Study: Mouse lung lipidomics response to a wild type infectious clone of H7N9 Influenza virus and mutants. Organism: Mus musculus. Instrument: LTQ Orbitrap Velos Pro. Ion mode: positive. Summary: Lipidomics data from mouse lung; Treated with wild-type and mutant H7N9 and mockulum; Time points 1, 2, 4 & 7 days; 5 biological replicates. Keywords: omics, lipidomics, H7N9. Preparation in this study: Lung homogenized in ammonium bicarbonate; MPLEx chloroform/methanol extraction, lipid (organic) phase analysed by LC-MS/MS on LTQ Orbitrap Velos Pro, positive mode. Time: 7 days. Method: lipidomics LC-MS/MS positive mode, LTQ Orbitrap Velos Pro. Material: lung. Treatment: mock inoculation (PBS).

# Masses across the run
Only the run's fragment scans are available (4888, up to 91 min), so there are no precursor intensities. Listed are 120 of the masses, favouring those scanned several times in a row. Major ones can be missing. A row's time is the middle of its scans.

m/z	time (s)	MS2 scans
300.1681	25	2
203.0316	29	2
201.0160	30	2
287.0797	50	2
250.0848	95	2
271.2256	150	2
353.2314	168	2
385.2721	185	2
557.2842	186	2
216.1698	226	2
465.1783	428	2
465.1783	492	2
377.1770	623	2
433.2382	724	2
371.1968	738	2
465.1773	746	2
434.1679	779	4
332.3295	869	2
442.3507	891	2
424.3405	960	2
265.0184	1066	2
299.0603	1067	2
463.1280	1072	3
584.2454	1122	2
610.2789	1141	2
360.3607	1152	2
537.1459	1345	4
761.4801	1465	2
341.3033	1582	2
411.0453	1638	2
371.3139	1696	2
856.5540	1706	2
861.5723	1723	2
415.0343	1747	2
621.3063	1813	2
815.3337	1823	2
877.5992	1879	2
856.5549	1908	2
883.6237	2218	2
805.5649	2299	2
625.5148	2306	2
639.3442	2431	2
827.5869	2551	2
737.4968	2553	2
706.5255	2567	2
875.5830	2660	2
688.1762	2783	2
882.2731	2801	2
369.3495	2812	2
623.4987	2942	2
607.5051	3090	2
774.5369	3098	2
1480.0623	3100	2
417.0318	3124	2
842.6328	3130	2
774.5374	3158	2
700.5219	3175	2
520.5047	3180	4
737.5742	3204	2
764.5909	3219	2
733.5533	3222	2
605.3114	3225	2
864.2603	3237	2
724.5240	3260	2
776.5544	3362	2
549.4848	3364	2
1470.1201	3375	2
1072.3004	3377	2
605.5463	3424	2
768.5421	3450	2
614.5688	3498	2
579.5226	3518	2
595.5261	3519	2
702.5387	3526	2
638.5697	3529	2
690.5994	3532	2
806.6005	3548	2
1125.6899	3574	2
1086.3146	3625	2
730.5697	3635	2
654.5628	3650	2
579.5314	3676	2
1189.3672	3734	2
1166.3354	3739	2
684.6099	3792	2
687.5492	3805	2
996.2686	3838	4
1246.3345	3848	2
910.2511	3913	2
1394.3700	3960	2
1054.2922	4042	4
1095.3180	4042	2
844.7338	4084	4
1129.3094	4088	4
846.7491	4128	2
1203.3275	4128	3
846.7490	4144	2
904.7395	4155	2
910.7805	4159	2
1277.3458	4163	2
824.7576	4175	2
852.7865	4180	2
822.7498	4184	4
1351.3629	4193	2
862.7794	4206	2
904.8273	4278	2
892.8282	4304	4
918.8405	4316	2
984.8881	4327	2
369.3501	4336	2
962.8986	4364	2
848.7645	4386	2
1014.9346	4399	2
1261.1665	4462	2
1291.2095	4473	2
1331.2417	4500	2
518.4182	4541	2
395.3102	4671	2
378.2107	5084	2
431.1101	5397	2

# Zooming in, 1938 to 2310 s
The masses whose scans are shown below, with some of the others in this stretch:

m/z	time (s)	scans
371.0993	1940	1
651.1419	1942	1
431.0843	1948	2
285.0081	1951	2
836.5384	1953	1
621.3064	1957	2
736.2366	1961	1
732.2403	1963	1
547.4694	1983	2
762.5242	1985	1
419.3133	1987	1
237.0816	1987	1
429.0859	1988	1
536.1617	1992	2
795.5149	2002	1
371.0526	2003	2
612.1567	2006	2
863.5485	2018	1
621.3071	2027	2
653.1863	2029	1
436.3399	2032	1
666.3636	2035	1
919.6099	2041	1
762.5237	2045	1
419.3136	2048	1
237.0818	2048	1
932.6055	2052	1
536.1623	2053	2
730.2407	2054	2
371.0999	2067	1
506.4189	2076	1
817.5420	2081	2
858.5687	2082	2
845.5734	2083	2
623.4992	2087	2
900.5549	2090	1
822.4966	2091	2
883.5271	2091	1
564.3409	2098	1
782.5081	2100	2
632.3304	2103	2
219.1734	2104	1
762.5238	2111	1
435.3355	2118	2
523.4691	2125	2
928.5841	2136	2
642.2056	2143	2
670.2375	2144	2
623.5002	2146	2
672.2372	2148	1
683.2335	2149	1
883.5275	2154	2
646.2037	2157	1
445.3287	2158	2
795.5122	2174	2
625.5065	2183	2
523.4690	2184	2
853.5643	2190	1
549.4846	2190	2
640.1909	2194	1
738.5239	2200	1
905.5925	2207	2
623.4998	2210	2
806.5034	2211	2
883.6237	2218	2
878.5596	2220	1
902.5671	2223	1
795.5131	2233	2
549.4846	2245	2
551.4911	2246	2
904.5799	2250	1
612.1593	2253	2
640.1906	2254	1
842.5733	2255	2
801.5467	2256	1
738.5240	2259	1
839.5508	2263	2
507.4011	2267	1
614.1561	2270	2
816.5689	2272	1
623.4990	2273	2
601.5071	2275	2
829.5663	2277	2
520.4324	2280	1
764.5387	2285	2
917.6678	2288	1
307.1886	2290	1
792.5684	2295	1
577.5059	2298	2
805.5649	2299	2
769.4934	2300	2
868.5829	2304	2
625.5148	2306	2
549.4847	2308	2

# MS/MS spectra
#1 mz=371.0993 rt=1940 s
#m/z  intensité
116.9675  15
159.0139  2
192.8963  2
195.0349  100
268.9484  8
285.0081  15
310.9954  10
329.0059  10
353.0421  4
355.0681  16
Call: Reads as siloxane background ion. This scan alone may not settle the call. (p = 0.93)

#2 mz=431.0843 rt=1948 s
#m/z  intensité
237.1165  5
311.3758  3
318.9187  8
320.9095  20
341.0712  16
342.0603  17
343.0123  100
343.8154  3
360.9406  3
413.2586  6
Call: Ranked ion formulas (unconfirmed): C15H19N4O9S+, score 0.35.

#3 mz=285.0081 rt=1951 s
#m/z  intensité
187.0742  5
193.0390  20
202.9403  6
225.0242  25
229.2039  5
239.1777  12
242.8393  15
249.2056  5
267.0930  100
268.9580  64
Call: Reads as inorganic or metal-containing ion. This scan alone may not settle the call. (p = 0.78)

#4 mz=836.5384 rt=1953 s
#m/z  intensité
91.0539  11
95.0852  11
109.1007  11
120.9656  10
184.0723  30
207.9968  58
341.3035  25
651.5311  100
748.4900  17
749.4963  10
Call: Fragments are those of a phosphatidylserine. Mass fits PS 40:6, C46H78NO10P, as [M+H]+.
Assigned peaks:
  748.4900 C42H71NO8P+ (loss of C4H8O2)
  341.3035 C21H41O3+
  109.1007 C8H13+
  95.0852 C7H11+
  91.0539 C7H7+

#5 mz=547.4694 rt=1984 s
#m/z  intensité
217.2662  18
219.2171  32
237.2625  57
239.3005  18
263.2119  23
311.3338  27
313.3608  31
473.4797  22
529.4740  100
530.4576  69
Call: The ion is C35H63O4+. This scan alone may not settle the call. Some main peaks are unassigned, so the spectrum may be mixed.

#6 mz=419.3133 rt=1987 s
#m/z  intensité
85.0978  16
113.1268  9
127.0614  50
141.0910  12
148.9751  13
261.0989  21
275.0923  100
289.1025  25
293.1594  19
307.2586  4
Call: Ion formula probably C26H43O4+. This scan alone may not settle the call. Some main peaks are unassigned, so the spectrum may be mixed.

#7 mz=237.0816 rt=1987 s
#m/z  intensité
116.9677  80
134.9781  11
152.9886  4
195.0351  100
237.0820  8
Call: Reads as inorganic or metal-containing ion. (p = 0.93)

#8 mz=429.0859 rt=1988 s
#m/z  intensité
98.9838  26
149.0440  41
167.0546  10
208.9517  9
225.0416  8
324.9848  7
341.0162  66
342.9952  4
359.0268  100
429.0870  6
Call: Reads as siloxane background ion. (p = 0.95)

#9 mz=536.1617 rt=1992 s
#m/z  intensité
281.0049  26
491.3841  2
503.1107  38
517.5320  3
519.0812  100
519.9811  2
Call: Reads as siloxane background ion. This scan alone may not settle the call. (p = 0.93)

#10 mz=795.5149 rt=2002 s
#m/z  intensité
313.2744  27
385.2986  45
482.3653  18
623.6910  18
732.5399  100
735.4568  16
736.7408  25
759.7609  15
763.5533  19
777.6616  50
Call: Ion formula probably C44H76O10P+. This scan alone may not settle the call. Some main peaks are unassigned, so the spectrum may be mixed.

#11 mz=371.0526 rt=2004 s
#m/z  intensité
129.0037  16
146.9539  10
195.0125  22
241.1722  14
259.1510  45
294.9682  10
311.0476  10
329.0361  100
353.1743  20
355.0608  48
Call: Reads as metal adduct ion. This scan alone may not settle the call. (p = 0.76)

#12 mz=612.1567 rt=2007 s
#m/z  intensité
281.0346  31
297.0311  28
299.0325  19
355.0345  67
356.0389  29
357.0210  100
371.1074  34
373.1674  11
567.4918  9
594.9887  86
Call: Reads as siloxane background ion. This scan alone may not settle the call. (p = 0.93)

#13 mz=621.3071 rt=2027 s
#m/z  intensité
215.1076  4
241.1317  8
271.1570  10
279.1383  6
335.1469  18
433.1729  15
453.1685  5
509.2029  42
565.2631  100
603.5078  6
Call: The ion is C33H51O7P2+. This scan alone may not settle the call.

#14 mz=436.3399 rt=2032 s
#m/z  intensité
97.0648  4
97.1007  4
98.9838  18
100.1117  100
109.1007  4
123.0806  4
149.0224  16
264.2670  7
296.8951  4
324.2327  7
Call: Ranked ion formulas (unconfirmed): C26H46NO4+, score 0.78. Top candidate: [M+H]+ of C26H45NO4. Assuming C26H46NO4+: assigned ions: 264.2670 C18H34N+, 149.0224 C8H5O3+, 123.0806 C8H11O+, 100.1117 C6H14N+, 97.1007 C7H13+.

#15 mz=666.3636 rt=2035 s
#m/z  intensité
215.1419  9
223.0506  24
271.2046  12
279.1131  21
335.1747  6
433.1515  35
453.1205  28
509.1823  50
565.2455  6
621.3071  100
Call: Mass differences fit C2H7N to 621.3071.

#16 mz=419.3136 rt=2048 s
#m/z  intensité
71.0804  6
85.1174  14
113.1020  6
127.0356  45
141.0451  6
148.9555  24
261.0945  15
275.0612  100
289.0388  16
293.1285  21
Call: The ion is C26H43O4+. This scan alone may not settle the call. Some main peaks are unassigned, so the spectrum may be mixed.

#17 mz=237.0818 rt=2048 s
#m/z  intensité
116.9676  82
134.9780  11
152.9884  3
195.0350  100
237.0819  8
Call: Reads as inorganic or metal-containing ion. (p = 0.93)

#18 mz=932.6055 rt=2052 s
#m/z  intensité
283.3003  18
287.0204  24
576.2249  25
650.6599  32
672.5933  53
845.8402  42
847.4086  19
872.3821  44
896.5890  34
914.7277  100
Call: Mass differences fit 2 H2O to 896.5890.

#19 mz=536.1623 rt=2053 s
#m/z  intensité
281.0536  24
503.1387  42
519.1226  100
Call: Reads as siloxane background ion. This scan alone may not settle the call. (p = 0.93)

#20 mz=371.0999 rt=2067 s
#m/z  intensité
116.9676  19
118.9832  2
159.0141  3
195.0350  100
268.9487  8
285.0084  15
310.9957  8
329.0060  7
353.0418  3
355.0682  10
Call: Reads as siloxane background ion. This scan alone may not settle the call. (p = 0.93)

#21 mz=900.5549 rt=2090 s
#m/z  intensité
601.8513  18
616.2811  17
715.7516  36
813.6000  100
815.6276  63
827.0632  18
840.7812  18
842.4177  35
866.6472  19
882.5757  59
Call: The ion is C47H83NO13P+. Another ion of the same compound would help confirm this. Some main peaks are unassigned, so the spectrum may be mixed.

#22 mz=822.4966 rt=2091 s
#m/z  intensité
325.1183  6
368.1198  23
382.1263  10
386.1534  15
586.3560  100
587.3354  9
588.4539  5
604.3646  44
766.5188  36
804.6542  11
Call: Ion formula probably C44H72NO13+. (p = 0.70).
Assigned peaks:
  604.3646 C30H54NO11+
  586.3560 C30H52NO10+
  386.1534 C28H20NO+
  382.1263 C21H20NO6+
  368.1198 C28H16O+•

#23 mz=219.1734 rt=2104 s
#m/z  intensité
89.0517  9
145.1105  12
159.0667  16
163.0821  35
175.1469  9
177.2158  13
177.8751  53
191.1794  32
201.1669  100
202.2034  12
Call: Ion formula probably C15H23O+. Some main peaks are unassigned, so the spectrum may be mixed.

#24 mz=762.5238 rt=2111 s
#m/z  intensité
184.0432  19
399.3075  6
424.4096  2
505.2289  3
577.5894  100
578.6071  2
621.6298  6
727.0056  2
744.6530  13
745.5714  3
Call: Ion formula probably C40H77NO10P+. (p = 0.79). Likely class: Glycerophospholipids.
Assigned peaks:
  577.5894 C39H77O2+
  399.3075 C23H43O5+

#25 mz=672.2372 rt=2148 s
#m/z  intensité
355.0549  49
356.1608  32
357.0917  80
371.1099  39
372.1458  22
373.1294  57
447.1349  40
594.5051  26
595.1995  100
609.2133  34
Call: Ranked ion formulas (unconfirmed): C41H38NO6S+, score 0.31.

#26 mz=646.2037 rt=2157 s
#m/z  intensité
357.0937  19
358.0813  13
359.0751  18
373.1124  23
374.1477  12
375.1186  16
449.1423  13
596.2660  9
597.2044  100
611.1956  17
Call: Ranked ion formulas (unconfirmed): C30H36N3O11S+, score 0.08.

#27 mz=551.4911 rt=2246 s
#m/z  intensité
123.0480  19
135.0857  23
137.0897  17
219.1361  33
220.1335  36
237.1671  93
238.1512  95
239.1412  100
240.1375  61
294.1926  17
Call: Ion formula probably C35H65O4+. What was isolated is the M+2 isotope of that ion.

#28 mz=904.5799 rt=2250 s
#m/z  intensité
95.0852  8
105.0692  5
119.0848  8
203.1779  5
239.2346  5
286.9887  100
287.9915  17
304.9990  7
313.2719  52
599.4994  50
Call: Small ions: 119.0848 C9H11+, 95.0852 C7H11+.

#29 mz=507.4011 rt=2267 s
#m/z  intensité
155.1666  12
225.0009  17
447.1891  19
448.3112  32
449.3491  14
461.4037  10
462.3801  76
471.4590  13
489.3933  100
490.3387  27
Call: Ion formula probably C31H55O5+. Some main peaks are unassigned, so the spectrum may be mixed.

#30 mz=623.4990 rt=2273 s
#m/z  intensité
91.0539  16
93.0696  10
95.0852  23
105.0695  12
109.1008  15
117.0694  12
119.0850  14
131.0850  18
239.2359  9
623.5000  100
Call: Ion C41H67O4+, likely [M+H-H2O]+ of C41H68O5; structure open. (p = 0.96). Likely class: Glycerolipids.
Assigned peaks:
  623.5000 C41H67O4+ precursor
  239.2359 C16H31O+
  131.0850 C10H11+
  119.0850 C9H11+
  117.0694 C9H9+
  109.1008 C8H13+
  105.0695 C8H9+
  95.0852 C7H11+
  93.0696 C7H9+
  91.0539 C7H7+

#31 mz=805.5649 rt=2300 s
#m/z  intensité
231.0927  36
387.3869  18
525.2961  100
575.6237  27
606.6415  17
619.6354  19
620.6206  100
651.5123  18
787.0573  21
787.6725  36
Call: Ion formula probably C42H82N2O10P+. This scan alone may not settle the call.

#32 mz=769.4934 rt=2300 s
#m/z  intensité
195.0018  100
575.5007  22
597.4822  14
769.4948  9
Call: Ion C40H75NaO10P+, likely [M+Na]+ of C40H75O10P; structure open. (p = 0.95). Likely class: Glycerophospholipids.
Assigned peaks:
  769.4948 C40H75NaO10P+ precursor
  195.0018 C3H9NaO6P+

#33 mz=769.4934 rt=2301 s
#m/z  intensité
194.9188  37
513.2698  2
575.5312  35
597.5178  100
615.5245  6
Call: Ion C40H75NaO10P+, likely [M+Na]+ of C40H75O10P; structure open. (p = 0.91). Likely class: Glycerophospholipids. This scan alone may not settle the call.
Assigned peaks:
  597.5178 C38H70NaO3+

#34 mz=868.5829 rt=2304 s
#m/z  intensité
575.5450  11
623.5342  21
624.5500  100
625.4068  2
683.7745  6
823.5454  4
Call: Tentatively the lipid PS 41:6 (C47H80NO10P, [M+NH4]+). What was isolated is the M+1 isotope of that ion. (p = 0.59)

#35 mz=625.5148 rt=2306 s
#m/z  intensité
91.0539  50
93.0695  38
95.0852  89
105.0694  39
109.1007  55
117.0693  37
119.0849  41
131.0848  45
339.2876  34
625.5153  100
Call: Ion C41H69O4+, likely [M+H-H2O]+ of C41H70O5; structure open. (p = 0.98). Likely class: Glycerolipids.
Assigned peaks:
  625.5153 C41H69O4+ precursor
  339.2876 C21H39O3+
  131.0848 C10H11+
  119.0849 C9H11+
  117.0693 C9H9+
  109.1007 C8H13+
  105.0694 C8H9+
  95.0852 C7H11+
  93.0695 C7H9+
  91.0539 C7H7+

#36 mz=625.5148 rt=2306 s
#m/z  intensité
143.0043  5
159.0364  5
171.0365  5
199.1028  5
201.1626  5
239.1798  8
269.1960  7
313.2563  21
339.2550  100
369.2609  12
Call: The ion is C41H69O4+. This scan alone may not settle the call.

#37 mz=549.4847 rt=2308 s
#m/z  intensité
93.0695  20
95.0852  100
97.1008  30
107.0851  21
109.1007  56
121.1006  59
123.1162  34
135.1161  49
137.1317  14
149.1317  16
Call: The ion is C35H65O4+. (p = 0.99). Likely class: Glycerolipids.
Assigned peaks:
  149.1317 C11H17+
  137.1317 C10H17+
  135.1161 C10H15+
  123.1162 C9H15+
  121.1006 C9H13+
  109.1007 C8H13+
  107.0851 C8H11+
  97.1008 C7H13+
  95.0852 C7H11+
  93.0695 C7H9+

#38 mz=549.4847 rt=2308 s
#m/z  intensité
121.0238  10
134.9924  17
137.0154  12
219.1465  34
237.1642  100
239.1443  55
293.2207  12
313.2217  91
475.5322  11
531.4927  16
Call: The ion is C35H65O4+. This scan alone may not settle the call.

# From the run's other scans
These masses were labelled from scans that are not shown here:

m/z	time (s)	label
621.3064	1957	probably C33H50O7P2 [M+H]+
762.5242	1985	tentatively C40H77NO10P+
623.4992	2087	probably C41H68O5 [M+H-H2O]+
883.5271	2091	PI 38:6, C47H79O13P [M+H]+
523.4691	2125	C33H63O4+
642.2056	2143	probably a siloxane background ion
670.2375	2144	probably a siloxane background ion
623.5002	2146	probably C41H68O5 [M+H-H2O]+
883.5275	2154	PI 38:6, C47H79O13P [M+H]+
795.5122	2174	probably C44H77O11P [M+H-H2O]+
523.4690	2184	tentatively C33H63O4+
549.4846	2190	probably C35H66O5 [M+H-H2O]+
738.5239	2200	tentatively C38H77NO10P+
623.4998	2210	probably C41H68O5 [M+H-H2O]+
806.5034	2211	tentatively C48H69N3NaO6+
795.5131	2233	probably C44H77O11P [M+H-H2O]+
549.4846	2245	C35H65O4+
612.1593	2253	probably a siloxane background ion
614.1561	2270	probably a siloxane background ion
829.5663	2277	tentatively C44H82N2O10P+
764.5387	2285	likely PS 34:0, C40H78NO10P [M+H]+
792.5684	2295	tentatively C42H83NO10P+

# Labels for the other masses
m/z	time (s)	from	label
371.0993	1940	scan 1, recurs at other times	probably a siloxane background ion (perhaps background, or a peak's tail)
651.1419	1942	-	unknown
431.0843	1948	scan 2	unknown
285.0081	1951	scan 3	probably an inorganic or metal-containing ion
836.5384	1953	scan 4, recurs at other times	PS 40:6, C46H78NO10P [M+H]+ (perhaps background, or a peak's tail)
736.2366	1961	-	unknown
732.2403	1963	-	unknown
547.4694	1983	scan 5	probably C35H63O4+ (the spectrum may be mixed)
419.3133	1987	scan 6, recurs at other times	tentatively C26H43O4+ (the spectrum may be mixed) (perhaps background, or a peak's tail)
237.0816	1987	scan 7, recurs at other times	probably an inorganic or metal-containing ion (perhaps background, or a peak's tail)
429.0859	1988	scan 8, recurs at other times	probably a siloxane background ion (perhaps background, or a peak's tail)
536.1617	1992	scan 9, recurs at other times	probably a siloxane background ion (perhaps background, or a peak's tail)
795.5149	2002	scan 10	tentatively C44H76O10P+ (the spectrum may be mixed)
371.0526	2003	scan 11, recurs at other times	probably a metal adduct ion (perhaps background, or a peak's tail)
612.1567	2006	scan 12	probably a siloxane background ion
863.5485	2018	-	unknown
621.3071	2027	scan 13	probably C33H51O7P2+
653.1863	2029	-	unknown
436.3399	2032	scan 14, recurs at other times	unknown (perhaps background, or a peak's tail)
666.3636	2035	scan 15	unknown
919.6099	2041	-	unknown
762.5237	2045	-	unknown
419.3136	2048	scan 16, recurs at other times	probably C26H43O4+ (the spectrum may be mixed) (perhaps background, or a peak's tail)
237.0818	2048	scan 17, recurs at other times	probably an inorganic or metal-containing ion (perhaps background, or a peak's tail)
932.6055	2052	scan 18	unknown
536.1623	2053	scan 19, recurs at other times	probably a siloxane background ion (perhaps background, or a peak's tail)
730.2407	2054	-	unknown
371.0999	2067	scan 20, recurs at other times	probably a siloxane background ion (perhaps background, or a peak's tail)
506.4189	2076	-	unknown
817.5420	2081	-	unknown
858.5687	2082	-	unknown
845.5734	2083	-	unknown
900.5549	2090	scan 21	probably C47H83NO13P+ (the spectrum may be mixed)
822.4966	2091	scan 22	tentatively C44H72NO13+
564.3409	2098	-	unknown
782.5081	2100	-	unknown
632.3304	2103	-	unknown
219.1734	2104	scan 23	tentatively C15H23O+ (the spectrum may be mixed)
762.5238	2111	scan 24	tentatively C40H77NO10P+
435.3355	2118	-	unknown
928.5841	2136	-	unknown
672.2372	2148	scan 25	unknown
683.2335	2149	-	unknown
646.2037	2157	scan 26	unknown
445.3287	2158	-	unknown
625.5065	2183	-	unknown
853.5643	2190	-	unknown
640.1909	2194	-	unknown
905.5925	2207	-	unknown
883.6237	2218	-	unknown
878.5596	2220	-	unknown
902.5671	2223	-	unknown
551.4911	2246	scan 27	perhaps an isotope peak of C35H65O4+
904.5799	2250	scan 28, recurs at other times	unknown (perhaps background, or a peak's tail)
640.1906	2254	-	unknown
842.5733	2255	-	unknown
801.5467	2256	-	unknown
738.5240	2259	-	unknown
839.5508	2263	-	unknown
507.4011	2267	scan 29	tentatively C31H55O5+ (the spectrum may be mixed)
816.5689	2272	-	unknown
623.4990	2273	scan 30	probably C41H68O5 [M+H-H2O]+
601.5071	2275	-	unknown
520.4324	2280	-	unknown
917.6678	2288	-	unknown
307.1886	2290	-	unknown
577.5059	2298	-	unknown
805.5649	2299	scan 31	tentatively C42H82N2O10P+
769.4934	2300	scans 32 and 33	probably C40H75O10P [M+Na]+
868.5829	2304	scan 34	perhaps an isotope peak of C47H84N2O10P+
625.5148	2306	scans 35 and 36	probably C41H70O5 [M+H-H2O]+
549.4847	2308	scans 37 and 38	C35H65O4+